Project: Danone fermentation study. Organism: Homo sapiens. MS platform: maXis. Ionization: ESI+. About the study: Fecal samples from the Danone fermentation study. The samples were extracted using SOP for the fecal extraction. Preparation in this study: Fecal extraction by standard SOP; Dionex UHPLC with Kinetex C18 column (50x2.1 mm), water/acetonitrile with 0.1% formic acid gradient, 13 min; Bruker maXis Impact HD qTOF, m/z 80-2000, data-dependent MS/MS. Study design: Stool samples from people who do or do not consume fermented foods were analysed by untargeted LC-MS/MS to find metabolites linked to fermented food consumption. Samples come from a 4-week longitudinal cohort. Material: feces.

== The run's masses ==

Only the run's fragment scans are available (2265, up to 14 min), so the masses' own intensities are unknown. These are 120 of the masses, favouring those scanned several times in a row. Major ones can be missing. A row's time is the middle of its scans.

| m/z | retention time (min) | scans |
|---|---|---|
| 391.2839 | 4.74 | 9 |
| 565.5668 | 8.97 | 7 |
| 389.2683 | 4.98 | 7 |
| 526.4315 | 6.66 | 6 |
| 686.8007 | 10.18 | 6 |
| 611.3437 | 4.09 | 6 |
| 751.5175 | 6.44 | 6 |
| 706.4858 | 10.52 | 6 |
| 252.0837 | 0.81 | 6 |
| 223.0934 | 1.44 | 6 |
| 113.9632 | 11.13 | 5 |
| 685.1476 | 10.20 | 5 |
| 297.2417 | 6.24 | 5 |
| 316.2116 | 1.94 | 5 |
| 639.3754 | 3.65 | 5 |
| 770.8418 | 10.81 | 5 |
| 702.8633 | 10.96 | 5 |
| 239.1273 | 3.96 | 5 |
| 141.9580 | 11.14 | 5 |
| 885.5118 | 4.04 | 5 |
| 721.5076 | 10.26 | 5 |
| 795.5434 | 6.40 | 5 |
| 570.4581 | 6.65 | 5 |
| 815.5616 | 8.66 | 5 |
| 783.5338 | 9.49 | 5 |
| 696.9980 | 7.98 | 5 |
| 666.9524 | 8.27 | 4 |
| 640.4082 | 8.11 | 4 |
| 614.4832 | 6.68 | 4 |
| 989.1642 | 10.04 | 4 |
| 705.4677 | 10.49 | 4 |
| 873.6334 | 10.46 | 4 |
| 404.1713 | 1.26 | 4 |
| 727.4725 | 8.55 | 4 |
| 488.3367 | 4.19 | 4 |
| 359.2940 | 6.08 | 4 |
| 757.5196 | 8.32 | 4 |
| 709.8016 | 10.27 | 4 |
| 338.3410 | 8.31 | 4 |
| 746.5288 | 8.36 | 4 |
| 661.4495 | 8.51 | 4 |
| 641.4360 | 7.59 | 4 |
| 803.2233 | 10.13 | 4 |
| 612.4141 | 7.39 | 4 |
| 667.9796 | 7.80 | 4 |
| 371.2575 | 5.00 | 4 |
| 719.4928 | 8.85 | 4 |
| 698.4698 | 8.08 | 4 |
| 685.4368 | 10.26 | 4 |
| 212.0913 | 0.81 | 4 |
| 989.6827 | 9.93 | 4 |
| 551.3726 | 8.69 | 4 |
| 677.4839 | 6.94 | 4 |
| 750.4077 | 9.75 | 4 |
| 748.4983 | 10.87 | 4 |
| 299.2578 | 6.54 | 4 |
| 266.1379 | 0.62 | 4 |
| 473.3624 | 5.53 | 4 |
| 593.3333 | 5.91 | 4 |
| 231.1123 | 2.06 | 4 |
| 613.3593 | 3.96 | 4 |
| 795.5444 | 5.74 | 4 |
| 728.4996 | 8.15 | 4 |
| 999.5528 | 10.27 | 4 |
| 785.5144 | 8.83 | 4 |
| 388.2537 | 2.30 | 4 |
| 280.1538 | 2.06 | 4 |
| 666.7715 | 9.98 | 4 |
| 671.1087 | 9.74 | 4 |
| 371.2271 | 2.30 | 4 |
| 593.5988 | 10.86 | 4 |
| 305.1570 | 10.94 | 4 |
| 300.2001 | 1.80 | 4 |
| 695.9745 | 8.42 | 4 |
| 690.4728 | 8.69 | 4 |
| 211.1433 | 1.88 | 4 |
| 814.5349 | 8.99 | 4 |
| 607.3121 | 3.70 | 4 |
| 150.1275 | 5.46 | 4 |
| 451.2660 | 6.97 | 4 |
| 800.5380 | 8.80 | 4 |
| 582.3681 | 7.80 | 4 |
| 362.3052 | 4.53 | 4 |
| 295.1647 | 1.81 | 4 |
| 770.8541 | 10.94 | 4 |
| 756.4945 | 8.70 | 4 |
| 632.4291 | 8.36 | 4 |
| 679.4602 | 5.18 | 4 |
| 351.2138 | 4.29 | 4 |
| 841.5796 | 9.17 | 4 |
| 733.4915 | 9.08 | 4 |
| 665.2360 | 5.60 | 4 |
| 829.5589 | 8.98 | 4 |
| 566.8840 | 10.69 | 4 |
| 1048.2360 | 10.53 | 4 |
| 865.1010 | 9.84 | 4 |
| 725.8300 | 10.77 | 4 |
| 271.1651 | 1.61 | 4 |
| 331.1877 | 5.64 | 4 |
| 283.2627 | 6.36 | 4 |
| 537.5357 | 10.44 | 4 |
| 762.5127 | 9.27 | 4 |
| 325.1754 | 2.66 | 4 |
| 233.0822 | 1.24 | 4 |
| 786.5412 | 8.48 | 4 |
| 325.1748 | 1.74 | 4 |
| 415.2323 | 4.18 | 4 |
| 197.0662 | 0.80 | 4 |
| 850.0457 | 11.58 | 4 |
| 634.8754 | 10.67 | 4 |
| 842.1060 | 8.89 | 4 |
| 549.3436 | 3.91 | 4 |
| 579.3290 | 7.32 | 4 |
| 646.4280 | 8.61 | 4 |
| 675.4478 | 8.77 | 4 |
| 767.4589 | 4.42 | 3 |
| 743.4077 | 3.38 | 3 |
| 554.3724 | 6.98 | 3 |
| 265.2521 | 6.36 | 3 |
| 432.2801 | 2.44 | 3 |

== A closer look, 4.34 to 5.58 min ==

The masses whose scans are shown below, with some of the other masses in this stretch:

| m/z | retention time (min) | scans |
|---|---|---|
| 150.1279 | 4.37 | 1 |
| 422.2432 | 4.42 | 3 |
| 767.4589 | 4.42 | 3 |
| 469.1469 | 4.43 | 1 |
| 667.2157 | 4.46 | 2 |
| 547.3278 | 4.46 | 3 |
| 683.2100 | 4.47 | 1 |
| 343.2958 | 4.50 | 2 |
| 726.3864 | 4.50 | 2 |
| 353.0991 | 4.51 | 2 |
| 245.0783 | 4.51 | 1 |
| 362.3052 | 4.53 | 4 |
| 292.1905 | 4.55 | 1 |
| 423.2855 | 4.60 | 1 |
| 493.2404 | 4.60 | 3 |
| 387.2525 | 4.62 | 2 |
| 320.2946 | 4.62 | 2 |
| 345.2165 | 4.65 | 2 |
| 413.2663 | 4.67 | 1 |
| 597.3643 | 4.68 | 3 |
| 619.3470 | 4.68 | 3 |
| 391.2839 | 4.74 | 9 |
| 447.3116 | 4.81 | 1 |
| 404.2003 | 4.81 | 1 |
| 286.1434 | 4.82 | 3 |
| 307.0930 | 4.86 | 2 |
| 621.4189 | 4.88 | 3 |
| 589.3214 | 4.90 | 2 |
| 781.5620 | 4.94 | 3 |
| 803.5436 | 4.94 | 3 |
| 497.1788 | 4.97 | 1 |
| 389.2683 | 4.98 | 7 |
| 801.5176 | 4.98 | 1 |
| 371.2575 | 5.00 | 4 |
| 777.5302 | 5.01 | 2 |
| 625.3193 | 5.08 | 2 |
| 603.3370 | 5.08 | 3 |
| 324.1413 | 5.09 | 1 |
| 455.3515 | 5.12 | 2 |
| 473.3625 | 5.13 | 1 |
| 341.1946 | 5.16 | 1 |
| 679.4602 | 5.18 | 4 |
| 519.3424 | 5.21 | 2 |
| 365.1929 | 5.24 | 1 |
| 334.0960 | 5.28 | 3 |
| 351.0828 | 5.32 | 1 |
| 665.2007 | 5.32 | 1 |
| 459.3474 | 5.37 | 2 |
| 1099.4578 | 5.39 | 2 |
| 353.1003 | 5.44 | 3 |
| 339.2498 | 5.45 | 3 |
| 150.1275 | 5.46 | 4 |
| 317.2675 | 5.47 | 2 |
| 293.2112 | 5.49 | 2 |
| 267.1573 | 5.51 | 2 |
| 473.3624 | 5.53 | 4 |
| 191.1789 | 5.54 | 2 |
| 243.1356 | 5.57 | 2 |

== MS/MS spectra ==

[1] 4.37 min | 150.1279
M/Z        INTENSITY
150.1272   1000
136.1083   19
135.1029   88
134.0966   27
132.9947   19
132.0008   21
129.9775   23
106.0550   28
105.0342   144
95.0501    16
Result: Tentative composition C10H16N+. This scan alone may not settle the call.

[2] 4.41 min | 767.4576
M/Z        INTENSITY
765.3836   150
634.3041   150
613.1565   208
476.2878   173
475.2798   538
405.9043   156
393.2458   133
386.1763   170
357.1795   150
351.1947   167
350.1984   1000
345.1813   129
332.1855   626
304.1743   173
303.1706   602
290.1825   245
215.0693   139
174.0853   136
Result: No confident match or formula.

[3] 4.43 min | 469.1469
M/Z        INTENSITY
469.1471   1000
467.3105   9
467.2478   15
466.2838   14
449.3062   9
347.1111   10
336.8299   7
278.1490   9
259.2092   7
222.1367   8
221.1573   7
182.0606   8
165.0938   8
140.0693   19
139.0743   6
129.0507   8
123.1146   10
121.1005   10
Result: Tentative composition C23H26NaO9+. This scan alone may not settle the call.

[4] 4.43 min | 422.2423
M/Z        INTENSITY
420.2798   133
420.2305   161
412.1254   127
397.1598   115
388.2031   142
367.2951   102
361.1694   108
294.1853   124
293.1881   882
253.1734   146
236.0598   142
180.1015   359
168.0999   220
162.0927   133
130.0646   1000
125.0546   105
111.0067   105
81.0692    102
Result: Ion C25H32N3O3+, likely [M+H]+ of C25H31N3O3; structure open. This scan alone may not settle the call.

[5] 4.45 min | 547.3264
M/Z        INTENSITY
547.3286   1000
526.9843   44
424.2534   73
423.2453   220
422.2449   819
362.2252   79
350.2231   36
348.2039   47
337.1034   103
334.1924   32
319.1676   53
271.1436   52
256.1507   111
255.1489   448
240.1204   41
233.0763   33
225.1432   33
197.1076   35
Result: Fragments: 422.2449 C30H32NO+, 255.1489 C16H19N2O+. Ion C32H43N4O4+, likely [M+H]+ of C32H42N4O4; structure open. Class: Tetrapyrroles and derivatives.

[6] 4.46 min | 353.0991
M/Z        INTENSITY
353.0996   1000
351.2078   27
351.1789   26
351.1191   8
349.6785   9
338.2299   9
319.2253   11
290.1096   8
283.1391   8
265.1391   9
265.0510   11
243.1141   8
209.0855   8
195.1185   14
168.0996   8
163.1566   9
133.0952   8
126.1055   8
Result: Tentative composition C18H18NaO6+. This scan alone may not settle the call.

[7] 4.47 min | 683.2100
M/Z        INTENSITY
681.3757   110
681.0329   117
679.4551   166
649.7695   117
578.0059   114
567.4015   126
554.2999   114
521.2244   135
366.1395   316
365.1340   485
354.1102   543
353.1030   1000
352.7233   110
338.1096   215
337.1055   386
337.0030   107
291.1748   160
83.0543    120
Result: Peaks explained: 365.1340 C20H22NaO5+, 353.1030 C11H22NaO11+. Tentative composition C36H36NaO12+.

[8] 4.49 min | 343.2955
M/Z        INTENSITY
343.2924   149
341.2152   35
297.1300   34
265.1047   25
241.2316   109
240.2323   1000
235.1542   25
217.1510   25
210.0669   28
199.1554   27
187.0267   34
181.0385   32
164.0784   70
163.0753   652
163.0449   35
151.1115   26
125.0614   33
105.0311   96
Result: Tentative composition C19H39N2O3+. This scan alone may not settle the call.

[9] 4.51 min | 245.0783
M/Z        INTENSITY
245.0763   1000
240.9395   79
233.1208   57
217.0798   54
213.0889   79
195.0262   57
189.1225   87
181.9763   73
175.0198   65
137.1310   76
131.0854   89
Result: Tentative composition C12H14NaO4+.

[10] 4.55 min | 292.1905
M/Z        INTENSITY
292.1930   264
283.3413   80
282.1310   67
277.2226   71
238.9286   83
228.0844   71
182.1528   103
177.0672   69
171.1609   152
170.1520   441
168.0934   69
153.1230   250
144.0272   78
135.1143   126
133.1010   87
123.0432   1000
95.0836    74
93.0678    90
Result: Peaks explained: 182.1528 C11H20NO+, 133.1010 C10H13+, 123.0432 C7H7O2+. Ion C17H26NO3+, likely [M+H]+ of C17H25NO3; structure open.
Chance of each structure for C17H25NO3 [M+H]+: N-[(3,4-dihydroxyphenyl)methyl]-8-methylnon-6-enamide, CC(C)C=CCCCCC(=O)NCc1ccc(O)c(O)c1 (0.14) | none of these (0.86)

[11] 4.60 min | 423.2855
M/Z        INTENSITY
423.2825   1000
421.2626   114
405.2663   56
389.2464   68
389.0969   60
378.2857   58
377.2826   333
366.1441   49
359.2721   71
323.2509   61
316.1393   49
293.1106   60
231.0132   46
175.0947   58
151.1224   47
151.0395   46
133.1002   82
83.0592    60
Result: Assigned product ions: 151.1224 C9H15N2+, 133.1002 C10H13+, 83.0592 C4H7N2+. Tentative composition C23H39N2O5+.

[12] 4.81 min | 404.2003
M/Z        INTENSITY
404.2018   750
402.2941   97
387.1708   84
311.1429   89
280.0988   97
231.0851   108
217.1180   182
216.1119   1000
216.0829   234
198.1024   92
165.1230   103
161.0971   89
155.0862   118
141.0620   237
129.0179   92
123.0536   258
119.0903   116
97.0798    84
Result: Small ions: 165.1230 C6H17N2O3+.

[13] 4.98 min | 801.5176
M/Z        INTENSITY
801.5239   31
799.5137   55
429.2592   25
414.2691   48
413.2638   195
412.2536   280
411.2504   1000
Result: Tentative composition C48H72NaO8+. The selected precursor is its M+2 isotope peak.

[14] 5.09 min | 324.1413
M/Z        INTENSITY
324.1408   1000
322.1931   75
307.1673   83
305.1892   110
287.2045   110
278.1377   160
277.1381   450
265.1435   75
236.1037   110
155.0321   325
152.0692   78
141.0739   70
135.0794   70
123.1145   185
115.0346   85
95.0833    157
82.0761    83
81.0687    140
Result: Composition C14H23NNaO6+; not identified further. This scan alone may not settle the call.

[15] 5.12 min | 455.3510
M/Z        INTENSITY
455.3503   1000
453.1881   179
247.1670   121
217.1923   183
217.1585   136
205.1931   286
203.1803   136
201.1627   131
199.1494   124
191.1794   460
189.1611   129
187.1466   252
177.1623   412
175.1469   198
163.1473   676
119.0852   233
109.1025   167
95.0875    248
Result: Assigned ions: 191.1794 C14H23+, 163.1473 C12H19+. Composition C30H47O3+; not identified further.

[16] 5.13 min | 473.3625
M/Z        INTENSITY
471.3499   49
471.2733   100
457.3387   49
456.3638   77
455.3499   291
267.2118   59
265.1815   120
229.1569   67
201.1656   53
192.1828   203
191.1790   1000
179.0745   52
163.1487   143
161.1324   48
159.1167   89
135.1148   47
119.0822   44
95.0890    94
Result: Mass differences fit H2O to 455.3499. Ion C30H49O4+, likely [M+H]+ of C30H48O4; structure open.
Chance of each structure for C30H48O4 [M+H]+: CC1(C(=O)O)CCC2(C)CCC3(C)C(=CC(O)C4C5(C)CCC(O)C(C)(C)C5CCC43C)C2C1 (0.20) | none of these (0.80)

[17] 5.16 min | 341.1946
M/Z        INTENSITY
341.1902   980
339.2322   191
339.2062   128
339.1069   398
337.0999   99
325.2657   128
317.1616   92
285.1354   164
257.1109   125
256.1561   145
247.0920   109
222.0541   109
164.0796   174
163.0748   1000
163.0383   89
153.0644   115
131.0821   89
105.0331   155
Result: Unassigned.

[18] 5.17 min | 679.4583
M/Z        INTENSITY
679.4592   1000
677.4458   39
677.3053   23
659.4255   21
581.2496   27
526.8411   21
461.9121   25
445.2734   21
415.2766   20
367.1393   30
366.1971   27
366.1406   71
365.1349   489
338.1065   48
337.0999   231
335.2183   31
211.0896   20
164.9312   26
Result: Tentative composition C33H68NaO12+. Another ion of the same compound would help confirm this.

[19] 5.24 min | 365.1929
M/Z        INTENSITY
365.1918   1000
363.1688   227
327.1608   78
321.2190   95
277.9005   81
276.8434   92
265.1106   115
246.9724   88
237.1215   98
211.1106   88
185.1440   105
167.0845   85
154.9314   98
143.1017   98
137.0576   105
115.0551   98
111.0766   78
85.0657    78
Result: Tentative composition C18H30NaO6+. Another ion of the same compound would help confirm this.

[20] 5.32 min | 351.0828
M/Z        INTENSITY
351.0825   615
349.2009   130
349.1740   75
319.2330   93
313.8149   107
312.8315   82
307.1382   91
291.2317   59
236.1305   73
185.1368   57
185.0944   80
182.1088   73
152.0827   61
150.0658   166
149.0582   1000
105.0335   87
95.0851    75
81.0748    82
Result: Tentative composition C18H16NaO6+. This scan alone may not settle the call.

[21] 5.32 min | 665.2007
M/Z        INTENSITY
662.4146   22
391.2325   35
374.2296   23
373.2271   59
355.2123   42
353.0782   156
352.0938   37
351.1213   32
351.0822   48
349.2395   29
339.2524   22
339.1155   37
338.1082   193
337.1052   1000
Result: Ranked ion formulas (unconfirmed): C26H37N2O18+ 0.15.

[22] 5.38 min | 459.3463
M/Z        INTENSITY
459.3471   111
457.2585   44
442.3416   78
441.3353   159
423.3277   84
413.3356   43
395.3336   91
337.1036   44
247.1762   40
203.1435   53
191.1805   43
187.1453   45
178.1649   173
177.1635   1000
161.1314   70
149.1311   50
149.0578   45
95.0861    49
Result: Peaks explained: 441.3353 C29H45O3+, 177.1635 C13H21+, 161.1314 C12H17+. Composition C29H47O4+; not identified further.

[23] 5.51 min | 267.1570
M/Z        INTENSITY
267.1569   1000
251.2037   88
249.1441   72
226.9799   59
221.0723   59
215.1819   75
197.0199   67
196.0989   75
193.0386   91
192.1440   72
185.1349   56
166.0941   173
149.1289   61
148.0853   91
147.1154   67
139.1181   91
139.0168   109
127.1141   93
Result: Composition C13H24NaO4+; not identified further. Another ion of the same compound would help confirm this.

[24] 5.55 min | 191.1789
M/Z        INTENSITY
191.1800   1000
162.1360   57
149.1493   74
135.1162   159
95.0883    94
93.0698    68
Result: Assigned product ions: 135.1162 C10H15+, 93.0698 C7H9+. Composition C14H23+; not identified further. May be an in-source fragment.

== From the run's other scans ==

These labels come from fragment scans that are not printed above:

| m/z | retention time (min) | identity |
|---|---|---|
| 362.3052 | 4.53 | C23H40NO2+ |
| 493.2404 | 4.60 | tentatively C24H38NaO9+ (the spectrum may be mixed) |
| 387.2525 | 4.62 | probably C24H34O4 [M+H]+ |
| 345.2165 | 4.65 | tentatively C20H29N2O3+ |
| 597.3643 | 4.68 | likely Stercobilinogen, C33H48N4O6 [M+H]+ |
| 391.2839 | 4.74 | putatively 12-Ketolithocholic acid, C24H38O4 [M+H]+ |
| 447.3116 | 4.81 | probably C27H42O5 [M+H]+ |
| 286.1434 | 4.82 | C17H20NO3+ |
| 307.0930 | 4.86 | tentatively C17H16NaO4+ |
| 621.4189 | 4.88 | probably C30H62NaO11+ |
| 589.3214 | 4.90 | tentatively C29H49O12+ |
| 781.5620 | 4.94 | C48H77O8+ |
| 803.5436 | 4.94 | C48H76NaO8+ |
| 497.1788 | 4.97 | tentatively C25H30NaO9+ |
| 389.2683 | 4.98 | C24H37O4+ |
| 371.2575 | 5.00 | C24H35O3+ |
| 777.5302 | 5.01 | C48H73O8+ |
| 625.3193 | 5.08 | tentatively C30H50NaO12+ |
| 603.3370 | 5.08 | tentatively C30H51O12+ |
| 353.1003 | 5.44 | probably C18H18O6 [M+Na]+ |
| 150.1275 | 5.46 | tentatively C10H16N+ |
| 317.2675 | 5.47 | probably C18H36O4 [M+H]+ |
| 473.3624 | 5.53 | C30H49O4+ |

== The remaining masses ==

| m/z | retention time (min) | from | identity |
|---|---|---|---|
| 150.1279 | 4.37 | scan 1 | tentatively C10H16N+ |
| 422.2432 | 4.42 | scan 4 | probably C25H31N3O3 [M+H]+ |
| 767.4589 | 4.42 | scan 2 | unknown |
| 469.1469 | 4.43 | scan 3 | tentatively C23H26NaO9+ |
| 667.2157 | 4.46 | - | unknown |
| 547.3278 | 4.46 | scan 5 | probably C32H42N4O4 [M+H]+ |
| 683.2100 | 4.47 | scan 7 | tentatively C36H36NaO12+ |
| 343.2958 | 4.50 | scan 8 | tentatively C19H39N2O3+ |
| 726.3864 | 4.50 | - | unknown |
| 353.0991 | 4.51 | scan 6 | tentatively C18H18NaO6+ |
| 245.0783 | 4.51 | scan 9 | tentatively C12H14NaO4+ |
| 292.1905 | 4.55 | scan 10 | probably C17H25NO3 [M+H]+ |
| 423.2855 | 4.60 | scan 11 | tentatively C23H39N2O5+ |
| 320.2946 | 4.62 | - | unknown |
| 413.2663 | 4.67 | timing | probably [M+Na]+ of the molecule that gives 391.2839 (putatively 12-Ketolithocholic acid) |
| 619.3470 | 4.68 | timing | probably [M+Na]+ of the molecule that gives 597.3643 (likely Stercobilinogen) |
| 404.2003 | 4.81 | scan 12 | unknown |
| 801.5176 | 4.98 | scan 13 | perhaps an isotope peak of C48H72NaO8+ |
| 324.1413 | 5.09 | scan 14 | probably C14H23NNaO6+ |
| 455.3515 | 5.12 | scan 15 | probably C30H47O3+ |
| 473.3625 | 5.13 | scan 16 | probably C30H48O4 [M+H]+ |
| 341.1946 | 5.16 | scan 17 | unknown |
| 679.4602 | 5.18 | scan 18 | tentatively C33H68NaO12+ |
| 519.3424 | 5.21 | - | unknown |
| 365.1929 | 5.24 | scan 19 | tentatively C18H30NaO6+ |
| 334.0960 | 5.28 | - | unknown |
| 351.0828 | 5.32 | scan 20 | tentatively C18H16NaO6+ |
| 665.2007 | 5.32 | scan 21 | unknown |
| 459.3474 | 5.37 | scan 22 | C29H47O4+ |
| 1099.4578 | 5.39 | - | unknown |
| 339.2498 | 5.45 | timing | probably [M+Na]+ of the molecule that gives 317.2675 (C18H36O4) |
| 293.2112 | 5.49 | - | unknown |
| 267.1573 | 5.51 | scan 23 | probably C13H24NaO4+ |
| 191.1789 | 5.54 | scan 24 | C14H23+ |
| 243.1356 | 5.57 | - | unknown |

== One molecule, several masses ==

- At 4.68 min, 2 masses probably come from one molecule, likely Stercobilinogen (C33H48N4O6): 597.3643 [M+H]+ and 619.3470 [M+Na]+.
- At 4.74 min, 2 masses probably come from one molecule, putatively 12-Ketolithocholic acid (C24H38O4): 391.2839 [M+H]+ and 413.2663 [M+Na]+.
- At 5.47 min, 2 masses probably come from one molecule, C18H36O4: 317.2675 [M+H]+ and 339.2498 [M+Na]+.